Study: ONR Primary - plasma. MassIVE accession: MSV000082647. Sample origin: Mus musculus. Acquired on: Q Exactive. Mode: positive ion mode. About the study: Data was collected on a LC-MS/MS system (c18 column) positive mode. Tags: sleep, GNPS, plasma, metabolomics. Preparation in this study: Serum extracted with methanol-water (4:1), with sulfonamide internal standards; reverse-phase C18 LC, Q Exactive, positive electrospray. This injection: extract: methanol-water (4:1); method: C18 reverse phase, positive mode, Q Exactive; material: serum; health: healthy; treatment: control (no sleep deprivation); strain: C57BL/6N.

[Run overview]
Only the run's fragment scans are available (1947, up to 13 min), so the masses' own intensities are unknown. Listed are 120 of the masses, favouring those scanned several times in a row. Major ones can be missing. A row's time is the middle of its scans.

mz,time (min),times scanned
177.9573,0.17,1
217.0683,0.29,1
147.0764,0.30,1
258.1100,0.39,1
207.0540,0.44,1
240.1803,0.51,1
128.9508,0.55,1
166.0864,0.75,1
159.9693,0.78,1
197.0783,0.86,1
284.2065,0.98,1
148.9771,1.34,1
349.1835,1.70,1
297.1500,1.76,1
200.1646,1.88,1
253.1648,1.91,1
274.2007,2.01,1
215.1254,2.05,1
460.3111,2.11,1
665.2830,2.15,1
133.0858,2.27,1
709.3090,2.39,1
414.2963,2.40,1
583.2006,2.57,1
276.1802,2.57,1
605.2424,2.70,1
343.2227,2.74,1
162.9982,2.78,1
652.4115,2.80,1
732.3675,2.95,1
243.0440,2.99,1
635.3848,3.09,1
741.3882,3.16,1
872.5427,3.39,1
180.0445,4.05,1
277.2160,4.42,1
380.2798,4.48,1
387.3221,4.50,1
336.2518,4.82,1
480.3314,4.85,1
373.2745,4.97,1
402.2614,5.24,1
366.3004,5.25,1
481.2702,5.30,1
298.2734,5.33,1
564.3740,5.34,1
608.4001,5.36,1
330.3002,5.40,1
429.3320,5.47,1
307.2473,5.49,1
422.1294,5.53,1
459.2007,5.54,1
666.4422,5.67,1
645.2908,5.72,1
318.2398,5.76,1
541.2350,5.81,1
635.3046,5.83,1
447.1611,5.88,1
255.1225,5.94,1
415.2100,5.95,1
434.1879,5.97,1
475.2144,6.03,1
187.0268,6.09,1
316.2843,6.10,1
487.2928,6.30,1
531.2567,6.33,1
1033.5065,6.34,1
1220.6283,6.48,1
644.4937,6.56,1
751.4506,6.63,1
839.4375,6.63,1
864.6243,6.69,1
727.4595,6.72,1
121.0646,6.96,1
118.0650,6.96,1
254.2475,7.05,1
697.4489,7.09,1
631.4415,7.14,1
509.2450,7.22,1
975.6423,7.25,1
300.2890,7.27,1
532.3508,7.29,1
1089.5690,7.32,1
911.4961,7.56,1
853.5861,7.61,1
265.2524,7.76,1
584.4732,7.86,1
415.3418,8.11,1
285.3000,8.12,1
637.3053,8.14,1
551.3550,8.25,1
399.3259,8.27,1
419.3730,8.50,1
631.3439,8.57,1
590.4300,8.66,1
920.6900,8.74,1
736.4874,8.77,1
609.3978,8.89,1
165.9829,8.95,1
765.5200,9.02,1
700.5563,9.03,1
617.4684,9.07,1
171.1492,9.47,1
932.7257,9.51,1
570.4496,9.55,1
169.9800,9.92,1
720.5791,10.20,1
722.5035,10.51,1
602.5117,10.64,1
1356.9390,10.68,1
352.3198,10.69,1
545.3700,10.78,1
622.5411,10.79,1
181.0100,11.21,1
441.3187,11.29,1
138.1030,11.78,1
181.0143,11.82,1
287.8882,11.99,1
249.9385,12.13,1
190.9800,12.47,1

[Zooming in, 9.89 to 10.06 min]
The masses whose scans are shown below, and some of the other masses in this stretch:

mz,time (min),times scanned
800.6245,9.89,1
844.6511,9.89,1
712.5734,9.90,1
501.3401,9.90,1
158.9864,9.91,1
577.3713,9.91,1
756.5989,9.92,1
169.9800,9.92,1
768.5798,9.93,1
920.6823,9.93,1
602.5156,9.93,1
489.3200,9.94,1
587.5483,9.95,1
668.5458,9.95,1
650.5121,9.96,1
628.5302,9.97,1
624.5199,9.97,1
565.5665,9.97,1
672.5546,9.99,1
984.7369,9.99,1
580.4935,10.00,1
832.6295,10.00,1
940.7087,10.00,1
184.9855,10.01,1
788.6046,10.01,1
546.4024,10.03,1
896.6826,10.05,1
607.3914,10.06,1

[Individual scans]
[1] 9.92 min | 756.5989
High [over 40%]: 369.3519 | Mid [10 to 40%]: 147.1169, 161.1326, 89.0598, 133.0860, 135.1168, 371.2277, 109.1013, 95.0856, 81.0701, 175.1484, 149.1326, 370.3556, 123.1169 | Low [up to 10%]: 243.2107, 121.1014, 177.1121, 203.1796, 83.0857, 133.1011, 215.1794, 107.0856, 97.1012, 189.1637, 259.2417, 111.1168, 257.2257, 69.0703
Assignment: Tentative formulas, best first: C43H82NO9+ 0.84. Top candidate: [M+H]+ of C43H81NO9. If C43H82NO9+: peaks explained: 371.2277 C16H35O9+, 369.3519 C27H45+, 259.2417 C19H31+, 257.2257 C19H29+, 243.2107 C18H27+, 215.1794 C16H23+, 203.1796 C15H23+, 189.1637 C14H21+, 175.1484 C13H19+, 161.1326 C12H17+, 149.1326 C11H17+, 147.1169 C11H15+, 135.1168 C10H15+, 123.1169 C9H15+, 121.1014 C9H13+, 111.1168 C8H15+, 109.1013 C8H13+, 107.0856 C8H11+, 97.1012 C7H13+, 95.0856 C7H11+, 83.0857 C6H11+, 81.0701 C6H9+, 69.0703 C5H9+.

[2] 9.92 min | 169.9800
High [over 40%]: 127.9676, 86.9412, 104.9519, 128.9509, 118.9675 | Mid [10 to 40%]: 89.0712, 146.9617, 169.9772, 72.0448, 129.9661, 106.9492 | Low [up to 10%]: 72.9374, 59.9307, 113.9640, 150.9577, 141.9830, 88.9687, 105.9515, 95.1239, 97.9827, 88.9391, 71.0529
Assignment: Likely inorganic or metal-containing ion.

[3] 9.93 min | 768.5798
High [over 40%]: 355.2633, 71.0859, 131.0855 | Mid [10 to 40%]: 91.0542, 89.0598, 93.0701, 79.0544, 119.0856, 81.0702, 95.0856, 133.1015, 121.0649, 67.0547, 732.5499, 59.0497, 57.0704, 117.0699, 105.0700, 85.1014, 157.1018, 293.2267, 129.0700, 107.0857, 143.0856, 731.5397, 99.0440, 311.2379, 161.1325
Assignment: Low-mass fragments fit 161.1325 C12H17+, 157.1018 C12H13+, 143.0856 C11H11+, 131.0855 C10H11+, 129.0700 C10H9+, 121.0649 C8H9O+, 119.0856 C9H11+, 117.0699 C9H9+, 107.0857 C8H11+, 105.0700 C8H9+, 99.0440 C5H7O2+, 95.0856 C7H11+, 93.0701 C7H9+, 91.0542 C7H7+, 89.0598 C4H9O2+, 85.1014 C6H13+, 81.0702 C6H9+, 79.0544 C6H7+, 71.0859 C5H11+, 67.0547 C5H7+, 59.0497 C3H7O+, 57.0704 C4H9+. Commonly read as 91.0542 (benzyl or tropylium), 89.0598 (polyethylene glycol unit), though other structures fit.

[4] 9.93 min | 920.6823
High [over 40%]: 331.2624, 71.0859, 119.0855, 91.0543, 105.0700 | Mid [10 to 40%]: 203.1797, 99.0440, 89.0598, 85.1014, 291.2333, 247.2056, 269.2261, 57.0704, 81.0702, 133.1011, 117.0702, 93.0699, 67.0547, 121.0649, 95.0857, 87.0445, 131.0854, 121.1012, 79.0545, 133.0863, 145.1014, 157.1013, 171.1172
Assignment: Low-mass fragments fit 171.1172 C13H15+, 157.1013 C12H13+, 145.1014 C11H13+, 131.0854 C10H11+, 121.1012 C9H13+, 121.0649 C8H9O+, 119.0855 C9H11+, 117.0702 C9H9+, 105.0700 C8H9+, 99.0440 C5H7O2+, 95.0857 C7H11+, 93.0699 C7H9+, 91.0543 C7H7+, 89.0598 C4H9O2+, 87.0445 C4H7O2+, 85.1014 C6H13+, 81.0702 C6H9+, 79.0545 C6H7+, 71.0859 C5H11+, 67.0547 C5H7+, 57.0704 C4H9+. Commonly read as 91.0543 (benzyl or tropylium), 89.0598 (polyethylene glycol unit), though other structures fit.

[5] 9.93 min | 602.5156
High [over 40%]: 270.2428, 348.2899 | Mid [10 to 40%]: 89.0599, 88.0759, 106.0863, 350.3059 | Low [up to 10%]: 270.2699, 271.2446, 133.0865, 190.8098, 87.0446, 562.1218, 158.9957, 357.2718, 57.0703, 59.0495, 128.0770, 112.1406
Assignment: Tentative formulas, best first: C38H68NO4+ 0.48. Low-mass fragments fit 106.0863 C4H12NO2+, 89.0599 C4H9O2+, 88.0759 C4H10NO+. Commonly read as 89.0599 (polyethylene glycol unit), though other structures fit.

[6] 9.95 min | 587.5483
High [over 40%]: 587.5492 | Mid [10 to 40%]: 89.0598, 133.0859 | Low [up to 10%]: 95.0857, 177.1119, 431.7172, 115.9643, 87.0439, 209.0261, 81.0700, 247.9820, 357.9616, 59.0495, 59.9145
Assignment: Tentatively N-[2-(hexadecanoylamino)ethyl]octadecanamide, CCCCCCCCCCCCCCCCCC(=O)NCCNC(=O)CCCCCCCCCCCCCCC or a related isomer (C36H72N2O2, [M+Na]+). Another ion of the same compound would help confirm this.
Peaks: 59.0495 = C3H7O+ | 81.0700 = C6H9+ | 87.0439 = C4H7O2+ | 95.0857 = C7H11+ | 587.5492 = C36H72N2NaO2+ (precursor)

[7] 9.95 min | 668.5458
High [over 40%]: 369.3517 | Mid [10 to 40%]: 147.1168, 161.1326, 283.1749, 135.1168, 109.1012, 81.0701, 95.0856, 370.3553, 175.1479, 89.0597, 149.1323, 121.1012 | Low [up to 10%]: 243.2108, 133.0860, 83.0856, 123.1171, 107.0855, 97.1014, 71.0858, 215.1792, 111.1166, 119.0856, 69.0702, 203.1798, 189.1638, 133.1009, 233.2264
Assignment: Low-mass fragments fit 161.1326 C12H17+, 149.1323 C11H17+, 147.1168 C11H15+, 135.1168 C10H15+, 123.1171 C9H15+, 121.1012 C9H13+, 119.0856 C9H11+, 111.1166 C8H15+, 109.1012 C8H13+, 107.0855 C8H11+, 97.1014 C7H13+, 95.0856 C7H11+, 89.0597 C4H9O2+, 83.0856 C6H11+, 81.0701 C6H9+, 71.0858 C5H11+, 69.0702 C5H9+.

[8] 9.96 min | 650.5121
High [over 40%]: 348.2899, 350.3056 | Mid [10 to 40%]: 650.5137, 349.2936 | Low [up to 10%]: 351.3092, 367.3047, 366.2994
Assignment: Tentative composition C40H69NNaO4+. Another ion of the same compound would help confirm this.
Peaks: 348.2899 = C22H38NO2+ | 350.3056 = C22H40NO2+ | 650.5137 = C40H69NNaO4+ (precursor)

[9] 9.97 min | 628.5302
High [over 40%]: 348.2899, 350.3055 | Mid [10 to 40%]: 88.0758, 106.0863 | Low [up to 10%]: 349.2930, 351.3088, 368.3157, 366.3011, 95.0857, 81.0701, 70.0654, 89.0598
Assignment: Tentative composition C40H70NO4+.
Candidates for C40H69NO4 [M+H]+, with the chance of each: CCCCCC=CCC=CCCCCCCCC(=O)OC1CNCC1OC(=O)CCCCCCCC=CCC=CCCCCC: 0.11 | CCCCCC=CCC=CCCCCCCCC(=O)OC1C(CN)C1OC(=O)CCCCCCCC=CCC=CCCCCC: 0.04 | other: 0.85
Peaks: 88.0758 = C4H10NO+ | 106.0863 = C4H12NO2+ | 348.2899 = C22H38NO2+ | 350.3055 = C22H40NO2+ | 368.3157 = C22H42NO3+

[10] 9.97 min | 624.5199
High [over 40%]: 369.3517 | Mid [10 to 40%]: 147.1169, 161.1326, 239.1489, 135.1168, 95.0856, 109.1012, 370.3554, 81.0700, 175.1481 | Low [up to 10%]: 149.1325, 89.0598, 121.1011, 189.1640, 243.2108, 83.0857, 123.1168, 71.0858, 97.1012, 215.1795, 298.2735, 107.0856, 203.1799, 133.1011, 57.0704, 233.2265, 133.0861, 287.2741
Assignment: Low-mass fragments fit 161.1326 C12H17+, 149.1325 C11H17+, 147.1169 C11H15+, 135.1168 C10H15+, 123.1168 C9H15+, 121.1011 C9H13+, 109.1012 C8H13+, 107.0856 C8H11+, 97.1012 C7H13+, 95.0856 C7H11+, 89.0598 C4H9O2+, 83.0857 C6H11+, 81.0700 C6H9+, 71.0858 C5H11+, 57.0704 C4H9+.

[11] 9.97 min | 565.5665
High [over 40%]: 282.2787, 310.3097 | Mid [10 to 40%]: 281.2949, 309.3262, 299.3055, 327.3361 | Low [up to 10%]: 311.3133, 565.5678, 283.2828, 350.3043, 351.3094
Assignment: Comes out with scan 6, and together they fit one molecule, C36H72N2O2, as [M+Na]+ there and [M+H]+ here. Likely N-[2-(hexadecanoylamino)ethyl]octadecanamide, CCCCCCCCCCCCCCCCCC(=O)NCCNC(=O)CCCCCCCCCCCCCCC or a close isomer (C36H72N2O2, [M+H]+). Class: Fatty Acyls.
Peaks: 281.2949 = C18H37N2+ | 282.2787 = C18H36NO+ | 299.3055 = C18H39N2O+ | 309.3262 = C20H41N2+ | 310.3097 = C20H40NO+ | 327.3361 = C20H43N2O+ | 565.5678 = C36H73N2O2+ (precursor)

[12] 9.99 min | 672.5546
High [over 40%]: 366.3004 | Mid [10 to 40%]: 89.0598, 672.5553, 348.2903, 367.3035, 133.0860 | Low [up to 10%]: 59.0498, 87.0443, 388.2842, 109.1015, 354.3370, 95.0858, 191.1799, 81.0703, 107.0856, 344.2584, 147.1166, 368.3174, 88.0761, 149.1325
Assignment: Tentative composition C42H74NO5+.
Peaks: 59.0498 = C3H7O+ | 87.0443 = C4H7O2+ | 95.0858 = C7H11+ | 109.1015 = C8H13+ | 348.2903 = C22H38NO2+ | 354.3370 = C22H44NO2+ | 366.3004 = C22H40NO3+ | 388.2842 = C24H38NO3+ | 672.5553 = C42H74NO5+ (precursor)

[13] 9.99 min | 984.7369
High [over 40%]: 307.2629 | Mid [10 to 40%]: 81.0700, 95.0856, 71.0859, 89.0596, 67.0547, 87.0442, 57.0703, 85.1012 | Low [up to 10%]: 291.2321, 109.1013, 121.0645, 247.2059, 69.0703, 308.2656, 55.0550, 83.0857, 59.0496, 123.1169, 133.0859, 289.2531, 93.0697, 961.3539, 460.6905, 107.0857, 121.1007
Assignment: Low-mass fragments fit 109.1013 C8H13+, 95.0856 C7H11+, 89.0596 C4H9O2+, 87.0442 C4H7O2+, 85.1012 C6H13+, 81.0700 C6H9+, 71.0859 C5H11+, 67.0547 C5H7+, 57.0703 C4H9+. Commonly read as 89.0596 (polyethylene glycol unit), though other structures fit.

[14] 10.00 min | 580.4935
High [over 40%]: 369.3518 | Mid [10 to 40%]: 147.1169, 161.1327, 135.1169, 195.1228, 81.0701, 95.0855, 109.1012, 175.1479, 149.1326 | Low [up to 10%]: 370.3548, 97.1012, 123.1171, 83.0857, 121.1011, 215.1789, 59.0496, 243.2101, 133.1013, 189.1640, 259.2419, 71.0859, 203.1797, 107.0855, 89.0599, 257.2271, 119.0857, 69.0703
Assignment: Tentative formulas, best first: C35H66NO5+ 0.68. Top candidate: [M+NH4]+ of C35H62O5. If C35H66NO5+: assigned product ions: 259.2419 C19H31+, 257.2271 C19H29+, 243.2101 C18H27+, 215.1789 C16H23+, 203.1797 C15H23+, 195.1228 C8H19O5+, 189.1640 C14H21+, 175.1479 C13H19+, 161.1327 C12H17+, 149.1326 C11H17+, 147.1169 C11H15+, 135.1169 C10H15+, 123.1171 C9H15+, 121.1011 C9H13+, 109.1012 C8H13+, 107.0855 C8H11+, 97.1012 C7H13+, 95.0855 C7H11+, 83.0857 C6H11+, 81.0701 C6H9+, 71.0859 C5H11+, 59.0496 C3H7O+.

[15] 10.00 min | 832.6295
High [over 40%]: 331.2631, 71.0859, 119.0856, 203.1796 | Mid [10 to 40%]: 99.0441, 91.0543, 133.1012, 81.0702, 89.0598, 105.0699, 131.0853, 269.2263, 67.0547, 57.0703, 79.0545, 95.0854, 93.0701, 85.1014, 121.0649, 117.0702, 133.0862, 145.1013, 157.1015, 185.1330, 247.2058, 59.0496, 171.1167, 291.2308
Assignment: Low-mass fragments fit 171.1167 C13H15+, 157.1015 C12H13+, 145.1013 C11H13+, 131.0853 C10H11+, 121.0649 C8H9O+, 119.0856 C9H11+, 117.0702 C9H9+, 105.0699 C8H9+, 99.0441 C5H7O2+, 95.0854 C7H11+, 93.0701 C7H9+, 91.0543 C7H7+, 89.0598 C4H9O2+, 85.1014 C6H13+, 81.0702 C6H9+, 79.0545 C6H7+, 71.0859 C5H11+, 67.0547 C5H7+, 59.0496 C3H7O+, 57.0703 C4H9+. Commonly read as 91.0543 (benzyl or tropylium), 89.0598 (polyethylene glycol unit), though other structures fit.

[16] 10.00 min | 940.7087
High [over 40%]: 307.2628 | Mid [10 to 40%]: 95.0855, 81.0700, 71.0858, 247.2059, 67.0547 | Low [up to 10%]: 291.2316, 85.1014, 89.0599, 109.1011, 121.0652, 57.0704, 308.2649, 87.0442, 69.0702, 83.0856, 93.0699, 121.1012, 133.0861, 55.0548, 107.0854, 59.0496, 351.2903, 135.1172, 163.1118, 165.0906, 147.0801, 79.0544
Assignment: Low-mass fragments fit 121.0652 C8H9O+, 109.1011 C8H13+, 95.0855 C7H11+, 89.0599 C4H9O2+, 87.0442 C4H7O2+, 85.1014 C6H13+, 83.0856 C6H11+, 81.0700 C6H9+, 71.0858 C5H11+, 69.0702 C5H9+, 67.0547 C5H7+, 57.0704 C4H9+.

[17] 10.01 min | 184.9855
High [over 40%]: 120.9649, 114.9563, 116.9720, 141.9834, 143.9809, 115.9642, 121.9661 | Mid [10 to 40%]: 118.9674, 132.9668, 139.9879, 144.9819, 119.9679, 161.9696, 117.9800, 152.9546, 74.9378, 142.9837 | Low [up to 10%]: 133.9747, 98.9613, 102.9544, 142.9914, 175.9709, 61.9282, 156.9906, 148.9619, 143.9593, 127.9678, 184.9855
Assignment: Likely inorganic or metal-containing ion.

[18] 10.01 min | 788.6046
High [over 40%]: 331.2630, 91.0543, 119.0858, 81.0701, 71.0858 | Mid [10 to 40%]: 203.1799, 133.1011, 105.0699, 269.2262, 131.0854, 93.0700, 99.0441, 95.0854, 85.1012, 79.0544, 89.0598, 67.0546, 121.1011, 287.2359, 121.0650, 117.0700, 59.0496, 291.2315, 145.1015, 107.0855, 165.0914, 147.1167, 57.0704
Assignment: Low-mass fragments fit 165.0914 C10H13O2+, 147.1167 C11H15+, 145.1015 C11H13+, 131.0854 C10H11+, 121.1011 C9H13+, 121.0650 C8H9O+, 119.0858 C9H11+, 117.0700 C9H9+, 107.0855 C8H11+, 105.0699 C8H9+, 99.0441 C5H7O2+, 95.0854 C7H11+, 93.0700 C7H9+, 91.0543 C7H7+, 89.0598 C4H9O2+, 85.1012 C6H13+, 81.0701 C6H9+, 79.0544 C6H7+, 71.0858 C5H11+, 67.0546 C5H7+, 59.0496 C3H7O+, 57.0704 C4H9+. Commonly read as 91.0543 (benzyl or tropylium), 89.0598 (polyethylene glycol unit), though other structures fit.

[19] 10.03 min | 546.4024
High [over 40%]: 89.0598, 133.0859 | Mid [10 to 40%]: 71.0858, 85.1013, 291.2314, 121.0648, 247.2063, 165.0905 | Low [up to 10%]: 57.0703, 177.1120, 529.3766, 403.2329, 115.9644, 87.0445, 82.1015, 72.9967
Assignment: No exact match. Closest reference: Nonoxynol-9, CCCCCCCCCc1ccc(OCCOCCOCCOCCOCCOCCOCCOCCOCCO)cc1 ([M+NH4]+ 634.4525), shifted by -88.0524 (-C4H8O2). 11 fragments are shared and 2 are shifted. Ion C29H56NO8+, neutral C29H52O8. The link is tentative.
Peaks: 57.0703 = C4H9+ | 71.0858 = C5H11+ | 85.1013 = C6H13+ | 87.0445 = C4H7O2+ | 121.0648 = C8H9O+ | 165.0905 = C10H13O2+ | 247.2063 = C17H27O+ | 291.2314 = C19H31O2+ | 403.2329 = C20H35O8+

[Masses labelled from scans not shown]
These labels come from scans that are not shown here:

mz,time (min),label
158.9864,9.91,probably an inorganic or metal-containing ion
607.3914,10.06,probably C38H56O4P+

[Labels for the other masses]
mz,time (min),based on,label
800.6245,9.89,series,"probably an ethoxylated polymer, one of a series 44.026 Da apart in neutral mass"
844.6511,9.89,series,"probably an ethoxylated polymer, one of a series 44.026 Da apart in neutral mass"
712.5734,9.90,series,"probably an ethoxylated polymer, one of a series 44.026 Da apart in neutral mass"
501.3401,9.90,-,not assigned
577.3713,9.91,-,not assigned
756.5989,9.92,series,"probably an ethoxylated polymer, one of a series 44.026 Da apart in neutral mass"
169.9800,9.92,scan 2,probably an inorganic or metal-containing ion
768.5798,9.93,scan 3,not assigned
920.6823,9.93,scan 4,not assigned
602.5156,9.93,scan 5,not assigned
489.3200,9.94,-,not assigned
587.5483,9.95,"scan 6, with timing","probably [M+Na]+ of the molecule that gives 565.5665 (likely N-[2-(hexadecanoylamino)ethyl]octadecanamide or an isomer), usually a lab contaminant"
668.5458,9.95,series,"probably an ethoxylated polymer, one of a series 44.026 Da apart in neutral mass"
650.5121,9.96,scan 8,tentatively C40H69NNaO4+
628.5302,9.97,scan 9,tentatively C40H70NO4+
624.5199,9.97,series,"probably an ethoxylated polymer, one of a series 44.026 Da apart in neutral mass"
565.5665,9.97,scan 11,"likely N-[2-(hexadecanoylamino)ethyl]octadecanamide or an isomer, C36H72N2O2 [M+H]+, usually a lab contaminant"
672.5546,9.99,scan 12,tentatively C42H74NO5+
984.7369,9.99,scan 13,not assigned
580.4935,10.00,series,"probably an ethoxylated polymer, one of a series 44.026 Da apart in neutral mass"
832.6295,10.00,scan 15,not assigned
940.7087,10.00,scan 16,not assigned
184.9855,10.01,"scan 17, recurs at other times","probably an inorganic or metal-containing ion (perhaps background, or a peak's tail)"
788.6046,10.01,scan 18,not assigned
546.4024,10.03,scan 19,probably C29H52O8 [M+NH4]+
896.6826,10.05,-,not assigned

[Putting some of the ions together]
- At 9.97 min, 2 masses probably come from one molecule, likely N-[2-(hexadecanoylamino)ethyl]octadecanamide or an isomer (C36H72N2O2), usually a lab contaminant: 565.5665 [M+H]+ and 587.5483 [M+Na]+.